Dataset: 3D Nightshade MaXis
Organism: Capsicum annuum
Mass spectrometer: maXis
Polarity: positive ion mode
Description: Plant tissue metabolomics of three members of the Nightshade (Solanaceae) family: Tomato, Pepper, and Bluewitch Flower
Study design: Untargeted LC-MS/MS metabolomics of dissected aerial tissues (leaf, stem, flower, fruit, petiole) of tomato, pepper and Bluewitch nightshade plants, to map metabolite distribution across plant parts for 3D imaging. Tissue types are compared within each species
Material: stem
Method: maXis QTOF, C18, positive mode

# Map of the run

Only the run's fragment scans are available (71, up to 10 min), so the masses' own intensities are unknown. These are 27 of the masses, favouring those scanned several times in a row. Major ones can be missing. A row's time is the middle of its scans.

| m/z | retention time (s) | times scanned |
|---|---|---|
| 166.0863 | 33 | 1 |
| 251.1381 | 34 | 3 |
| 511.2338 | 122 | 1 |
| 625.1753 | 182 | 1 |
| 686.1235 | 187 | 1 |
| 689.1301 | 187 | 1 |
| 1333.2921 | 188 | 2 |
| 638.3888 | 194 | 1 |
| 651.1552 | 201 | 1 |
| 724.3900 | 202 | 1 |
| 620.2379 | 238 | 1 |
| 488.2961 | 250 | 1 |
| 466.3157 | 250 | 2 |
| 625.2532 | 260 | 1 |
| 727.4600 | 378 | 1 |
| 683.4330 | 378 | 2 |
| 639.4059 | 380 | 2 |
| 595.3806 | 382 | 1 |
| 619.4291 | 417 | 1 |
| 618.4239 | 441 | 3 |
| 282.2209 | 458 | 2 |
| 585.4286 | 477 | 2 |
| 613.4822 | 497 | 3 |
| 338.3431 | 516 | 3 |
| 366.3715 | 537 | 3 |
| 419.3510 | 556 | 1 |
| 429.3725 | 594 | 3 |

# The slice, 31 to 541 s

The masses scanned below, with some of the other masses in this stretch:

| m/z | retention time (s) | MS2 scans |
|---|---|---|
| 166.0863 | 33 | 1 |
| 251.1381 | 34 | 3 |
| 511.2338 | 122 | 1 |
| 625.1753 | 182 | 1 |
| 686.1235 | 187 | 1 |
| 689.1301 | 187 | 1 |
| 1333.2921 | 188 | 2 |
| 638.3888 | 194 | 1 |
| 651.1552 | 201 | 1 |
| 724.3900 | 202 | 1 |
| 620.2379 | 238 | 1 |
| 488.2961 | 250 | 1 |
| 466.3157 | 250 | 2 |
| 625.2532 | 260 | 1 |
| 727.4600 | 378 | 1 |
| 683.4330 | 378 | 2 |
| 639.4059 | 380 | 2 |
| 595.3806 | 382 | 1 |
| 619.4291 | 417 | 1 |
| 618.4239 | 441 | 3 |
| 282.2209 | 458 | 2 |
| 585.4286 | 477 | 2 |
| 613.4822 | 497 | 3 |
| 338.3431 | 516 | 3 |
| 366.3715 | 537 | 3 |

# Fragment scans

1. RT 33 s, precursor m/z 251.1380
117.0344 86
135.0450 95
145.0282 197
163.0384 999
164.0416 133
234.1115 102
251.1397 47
Likely Caffeoyl putrescin, NCCCCNC(=O)C=Cc1ccc(O)c(O)c1 (C13H18N2O3, [M+H]+). Class: Cinnamic acids and derivatives.
Possible structures for C13H18N2O3 [M+H]+ (probability): Caffeoyl putrescin, NCCCCNC(=O)C=Cc1ccc(O)c(O)c1 (0.88) | not listed (0.12)
Peak formulas, by exact mass: 117.0344 C8H5O+ | 135.0450 C8H7O2+ | 163.0384 C9H7O3+ caffeoyl acylium | 234.1115 C13H16NO3+ loss of NH3 | 251.1397 precursor

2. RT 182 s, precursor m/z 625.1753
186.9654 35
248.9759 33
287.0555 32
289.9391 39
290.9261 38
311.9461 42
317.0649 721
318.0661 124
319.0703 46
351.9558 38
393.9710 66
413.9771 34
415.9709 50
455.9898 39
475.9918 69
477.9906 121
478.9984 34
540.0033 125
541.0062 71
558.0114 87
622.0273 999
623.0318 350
Ion formula C28H33O16+; adduct and structure open. Some main peaks are unassigned, so the spectrum may be mixed.

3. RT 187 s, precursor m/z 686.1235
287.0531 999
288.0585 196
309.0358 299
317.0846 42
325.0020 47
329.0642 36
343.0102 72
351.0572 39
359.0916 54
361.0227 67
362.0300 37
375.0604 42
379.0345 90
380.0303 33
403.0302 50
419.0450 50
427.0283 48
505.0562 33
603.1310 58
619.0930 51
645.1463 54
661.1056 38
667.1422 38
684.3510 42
Candidate ion formulas, none certain: C27H28NO20+ 0.10. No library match.

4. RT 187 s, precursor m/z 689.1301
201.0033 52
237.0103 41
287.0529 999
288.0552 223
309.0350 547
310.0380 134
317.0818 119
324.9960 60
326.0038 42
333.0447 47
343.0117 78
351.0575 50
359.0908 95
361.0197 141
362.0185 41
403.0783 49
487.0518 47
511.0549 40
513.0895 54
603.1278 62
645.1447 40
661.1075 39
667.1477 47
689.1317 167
Tentatively Luteolin 7-O-(2-apiosyl-6-malonyl)-glucoside, O=C(O)CC(=O)OCC1OC(Oc2cc(O)c3c(=O)cc(-c4ccc(O)c(O)c4)oc3c2)C(OC2OCC(O)(CO)C2O)C(O)C1O or a related isomer (C29H30O18, [M+Na]+). Class: Flavonoids.
Possible structures for C29H30O18 [M+Na]+ (probability): Luteolin 7-O-(2-apiosyl-6-malonyl)-glucoside, O=C(O)CC(=O)OCC1OC(Oc2cc(O)c3c(=O)cc(-c4ccc(O)c(O)c4)oc3c2)C(OC2OCC(O)(CO)C2O)C(O)C1O (0.21) | not listed (0.79)
Peak formulas, by exact mass: 201.0033 C7H5O7+ | 351.0575 C12H15O12+ | 513.0895 C21H21O15+ | 603.1278 C26H28NaO15+ loss of C3H2O3 | 645.1447 C28H30NaO16+ loss of CO2 | 689.1317 precursor

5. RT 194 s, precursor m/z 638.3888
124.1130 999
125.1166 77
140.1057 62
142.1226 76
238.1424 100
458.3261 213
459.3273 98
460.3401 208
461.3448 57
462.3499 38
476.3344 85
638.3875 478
Losses from the precursor: C6H12O6 to 458.3261. By mass alone: 124.1130 C8H14N+. Candidate ion formulas, none certain: C34H56NO10+ 0.14. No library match.

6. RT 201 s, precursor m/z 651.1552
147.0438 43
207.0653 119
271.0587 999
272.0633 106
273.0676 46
Tentatively Malonylapiin, O=C(O)CC(=O)OCC1OC(Oc2cc(O)c3c(=O)cc(-c4ccc(O)cc4)oc3c2)C(OC2OCC(O)(CO)C2O)C(O)C1O or a related isomer (C29H30O17, [M+H]+). Class: Flavonoids.
Possible structures (probability): Malonylapiin, O=C(O)CC(=O)OCC1OC(Oc2cc(O)c3c(=O)cc(-c4ccc(O)cc4)oc3c2)C(OC2OCC(O)(CO)C2O)C(O)C1O as [M+H]+ (0.24) | O=C(O)CC(=O)OCC1OC(Oc2cc3c(O)cc(O)cc3[o+]c2-c2ccc(O)cc2)C(OC2OCC(O)C(O)C2O)C(O)C1O as [M]+ (0.06) | not listed (0.70)
Peak formulas, by exact mass: 147.0438 C9H7O2+ | 207.0653 C11H11O4+ | 271.0587 C15H11O5+

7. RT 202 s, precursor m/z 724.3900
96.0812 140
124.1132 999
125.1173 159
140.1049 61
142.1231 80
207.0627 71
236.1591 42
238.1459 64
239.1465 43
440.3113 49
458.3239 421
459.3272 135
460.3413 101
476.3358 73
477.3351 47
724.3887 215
Ion formula probably C37H58NO13+.
Peak formulas, by exact mass: 96.0812 C6H10N+ | 124.1132 C8H14N+ | 142.1231 C8H16NO+ | 460.3413 C28H46NO4+ | 476.3358 C28H46NO5+ | 477.3351 C32H45O3+ | 724.3887 precursor

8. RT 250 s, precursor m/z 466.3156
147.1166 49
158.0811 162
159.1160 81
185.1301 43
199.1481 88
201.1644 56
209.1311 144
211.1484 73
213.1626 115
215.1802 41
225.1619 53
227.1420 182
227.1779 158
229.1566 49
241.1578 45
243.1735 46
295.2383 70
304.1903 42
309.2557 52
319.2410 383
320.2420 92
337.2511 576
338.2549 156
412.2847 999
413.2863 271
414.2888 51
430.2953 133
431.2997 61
Level 3: C26H43NO6 | [M+H]+ | glycocholic acid or isomer | C1C(O)CCC2(C)C1CC(O)C1C2CC(O)C2(C)C(C(C)CCC(=O)NCC(=O)O)CCC12. Class: Lipids and lipid-like molecules / Steroids and steroid derivatives.
Peak formulas, by exact mass: 158.0811 C7H12NO3+ | 159.1160 C12H15+ | 199.1481 C15H19+ | 201.1644 C15H21+ | 209.1311 C16H17+ | 211.1484 C16H19+ | 213.1626 C16H21+ | 215.1802 C16H23+ | 225.1619 C17H21+ | 227.1420 C16H19O+ | 227.1779 C17H23+ | 241.1578 C17H21O+ | 243.1735 C17H23O+ | 319.2410 C24H31+ | 337.2511 C24H33O+ | 412.2847 C26H38NO3+ loss of 3 H2O | 430.2953 C26H40NO4+ loss of 2 H2O

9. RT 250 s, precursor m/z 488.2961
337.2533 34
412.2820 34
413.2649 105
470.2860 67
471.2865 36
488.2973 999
Comes out with scan 8, and together they fit one molecule, C26H43NO6, as [M+H]+ there and [M+Na]+ here. Tentatively glycocholic acid, CC(CCC(=O)NCC(=O)O)C1CCC2C3C(O)CC4CC(O)CCC4(C)C3CC(O)C12C (C26H43NO6, [M+Na]+).
Possible structures for C26H43NO6 [M+Na]+ (probability): glycocholic acid, CC(CCC(=O)NCC(=O)O)C1CCC2C3C(O)CC4CC(O)CCC4(C)C3CC(O)C12C (0.59) | CC(CCC(=O)NCC(=O)O)C1CCC2C3CC(O)C4CC(O)CCC4(C)C3CC(O)C12C (0.04) | not listed (0.37)
Peak formulas, by exact mass: 337.2533 C24H33O+ | 413.2649 C24H38NaO4+ loss of C2H5NO2 | 470.2860 C26H41NNaO5+ loss of H2O | 488.2973 precursor

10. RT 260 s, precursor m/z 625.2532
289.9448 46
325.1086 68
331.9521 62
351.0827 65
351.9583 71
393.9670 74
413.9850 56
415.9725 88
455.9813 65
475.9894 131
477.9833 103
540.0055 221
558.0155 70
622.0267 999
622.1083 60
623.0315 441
Ion formula probably C36H37N2O8+. Some main peaks are unassigned, so the spectrum may be mixed.

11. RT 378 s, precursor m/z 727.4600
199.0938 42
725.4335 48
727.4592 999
Ion formula probably C37H68NaO12+. This scan alone may not settle the call.

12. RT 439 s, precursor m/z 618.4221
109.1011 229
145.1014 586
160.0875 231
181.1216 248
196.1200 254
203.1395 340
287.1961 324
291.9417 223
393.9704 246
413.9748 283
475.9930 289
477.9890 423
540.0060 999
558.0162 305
Ion formula probably C32H60NO10+. The call may need more than this one scan. Some main peaks are unassigned, so the spectrum may be mixed.

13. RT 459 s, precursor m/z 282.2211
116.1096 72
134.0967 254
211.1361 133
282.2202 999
Tentatively N-phenyl-4-(2,4,4-trimethylpentan-2-yl)aniline, CC(C)(C)CC(C)(C)c1ccc(Nc2ccccc2)cc1 (C20H27N, [M+H]+). Class: Benzene and substituted derivatives.
Possible structures for C20H27N [M+H]+ (probability): N-phenyl-4-(2,4,4-trimethylpentan-2-yl)aniline, CC(C)(C)CC(C)(C)c1ccc(Nc2ccccc2)cc1 (0.54) | DBDPA, CC(C)(C)c1ccc(Nc2ccc(C(C)(C)C)cc2)cc1 (0.10) | 4-(2-methylheptan-2-yl)-N-phenylaniline, CCCCCC(C)(C)c1ccc(Nc2ccccc2)cc1 (0.06) | not listed (0.30)
Peak formulas, by exact mass: 134.0967 C9H12N+ | 282.2202 precursor

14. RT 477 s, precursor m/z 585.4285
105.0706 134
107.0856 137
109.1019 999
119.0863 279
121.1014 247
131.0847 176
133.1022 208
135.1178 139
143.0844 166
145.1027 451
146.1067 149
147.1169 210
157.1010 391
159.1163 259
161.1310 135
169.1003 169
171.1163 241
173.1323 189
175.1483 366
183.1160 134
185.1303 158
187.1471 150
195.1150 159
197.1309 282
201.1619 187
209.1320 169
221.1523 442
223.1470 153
Likely formula C40H56O3 ([M+H]+, ion C40H57O3+). Class: Prenol lipids.
Possible structures for C40H56O3 [M+H]+ (probability): Antheraxanthin, CC(C=CC=C(C)C=CC1=C(C)CC(O)CC1(C)C)=CC=CC=C(C)C=CC=C(C)C=CC12OC1(C)CC(O)CC2(C)C (0.24) | capsanthin, CC(C=CC=C(C)C=CC(=O)C1(C)CC(O)CC1(C)C)=CC=CC=C(C)C=CC=C(C)C=CC1=C(C)CC(O)CC1(C)C (0.21) | CC(=O)CCCC(C)(C)C(=O)C=CC(C)=CC=CC(C)=CC=CC=C(C)C=CC=C(C)C=CC12OC1(C)CCCC2(C)C (0.04) | not listed (0.51)
Peak formulas, by exact mass: 105.0706 C8H9+ | 107.0856 C8H11+ | 109.1019 C8H13+ | 119.0863 C9H11+ | 121.1014 C9H13+ | 131.0847 C10H11+ | 133.1022 C10H13+ | 135.1178 C10H15+ | 143.0844 C11H11+ | 147.1169 C11H15+ | 157.1010 C12H13+ | 159.1163 C12H15+ | 161.1310 C12H17+ | 169.1003 C13H13+ | 171.1163 C13H15+ | 173.1323 C13H17+ | 175.1483 C13H19+ | 183.1160 C14H15+ | 187.1471 C14H19+ | 197.1309 C15H17+ | 209.1320 C16H17+ | 221.1523 C14H21O2+ | 223.1470 C17H19+

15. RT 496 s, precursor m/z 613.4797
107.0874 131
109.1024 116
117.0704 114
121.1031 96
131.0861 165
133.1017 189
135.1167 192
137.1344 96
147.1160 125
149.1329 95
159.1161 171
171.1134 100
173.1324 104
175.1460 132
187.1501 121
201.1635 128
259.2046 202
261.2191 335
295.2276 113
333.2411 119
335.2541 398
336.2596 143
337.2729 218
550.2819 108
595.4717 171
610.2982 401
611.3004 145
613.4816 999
Ion formula C39H65O5+; adduct and structure open. Class: Glycerolipids.
Peak formulas, by exact mass: 109.1024 C8H13+ | 117.0704 C9H9+ | 131.0861 C10H11+ | 133.1017 C10H13+ | 135.1167 C10H15+ | 147.1160 C11H15+ | 149.1329 C11H17+ | 159.1161 C12H15+ | 173.1324 C13H17+ | 201.1635 C15H21+ | 259.2046 C18H27O+ | 261.2191 C18H29O+ | 295.2276 C18H31O3+ | 333.2411 C21H33O3+ | 337.2729 C21H37O3+ | 595.4717 C39H63O4+ loss of H2O | 613.4816 precursor

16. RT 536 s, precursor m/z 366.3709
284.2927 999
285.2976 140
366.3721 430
Tentatively N-cyclohexyloctadecanamide, CCCCCCCCCCCCCCCCCC(=O)NC1CCCCC1 or a related isomer (C24H47NO, [M+H]+).
Peak formulas, by exact mass: 284.2927 C18H38NO+ loss of C6H10 | 366.3721 precursor

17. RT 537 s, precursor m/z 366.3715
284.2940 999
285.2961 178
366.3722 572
Tentatively N-cyclohexyloctadecanamide, CCCCCCCCCCCCCCCCCC(=O)NC1CCCCC1 or a related isomer (C24H47NO, [M+H]+).
Peak formulas, by exact mass: 284.2940 C18H38NO+ loss of C6H10 | 366.3722 precursor

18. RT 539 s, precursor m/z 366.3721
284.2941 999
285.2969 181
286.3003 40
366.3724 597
Tentatively N-cyclohexyloctadecanamide, CCCCCCCCCCCCCCCCCC(=O)NC1CCCCC1 or a related isomer (C24H47NO, [M+H]+).
Peak formulas, by exact mass: 284.2941 C18H38NO+ loss of C6H10 | 366.3724 precursor

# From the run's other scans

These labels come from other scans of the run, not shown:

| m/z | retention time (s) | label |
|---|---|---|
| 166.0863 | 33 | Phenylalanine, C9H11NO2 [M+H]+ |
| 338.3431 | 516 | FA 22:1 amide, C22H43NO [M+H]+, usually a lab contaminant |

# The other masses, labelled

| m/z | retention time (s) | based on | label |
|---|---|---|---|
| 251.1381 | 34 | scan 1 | likely Caffeoyl putrescin, C13H18N2O3 [M+H]+ |
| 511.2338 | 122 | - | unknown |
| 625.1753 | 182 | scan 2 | probably C28H33O16+ (the spectrum may be mixed) |
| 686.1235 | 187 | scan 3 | unknown |
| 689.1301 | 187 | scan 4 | tentatively Luteolin 7-O-(2-apiosyl-6-malonyl)-glucoside or an isomer, C29H30O18 [M+Na]+ |
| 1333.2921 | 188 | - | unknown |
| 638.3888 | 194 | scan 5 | unknown |
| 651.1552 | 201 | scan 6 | tentatively Malonylapiin or an isomer, C29H30O17 [M+H]+ |
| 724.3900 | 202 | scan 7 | tentatively C37H58NO13+ |
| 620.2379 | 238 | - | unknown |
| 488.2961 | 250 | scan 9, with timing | probably [M+Na]+ of the molecule that gives 466.3157 (tentatively glycocholic acid or an isomer) |
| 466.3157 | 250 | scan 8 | tentatively glycocholic acid or an isomer, C26H43NO6 [M+H]+ |
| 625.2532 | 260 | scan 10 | tentatively C36H37N2O8+ (the spectrum may be mixed) |
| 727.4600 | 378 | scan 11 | tentatively C37H68NaO12+ |
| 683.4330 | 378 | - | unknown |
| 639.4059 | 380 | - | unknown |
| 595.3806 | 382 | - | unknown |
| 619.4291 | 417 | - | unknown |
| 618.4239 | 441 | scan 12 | tentatively C32H60NO10+ (the spectrum may be mixed) |
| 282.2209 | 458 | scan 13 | tentatively N-phenyl-4-(2,4,4-trimethylpentan-2-yl)aniline, C20H27N [M+H]+, usually a lab contaminant |
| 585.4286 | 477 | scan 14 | probably C40H56O3 [M+H]+ |
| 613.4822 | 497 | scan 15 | C39H65O5+ |
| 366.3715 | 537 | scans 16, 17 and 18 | tentatively N-cyclohexyloctadecanamide or an isomer, C24H47NO [M+H]+, usually a lab contaminant |

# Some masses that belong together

- At 250 s, 2 masses probably come from one molecule, tentatively glycocholic acid or an isomer (C26H43NO6): 466.3157 [M+H]+ and 488.2961 [M+Na]+.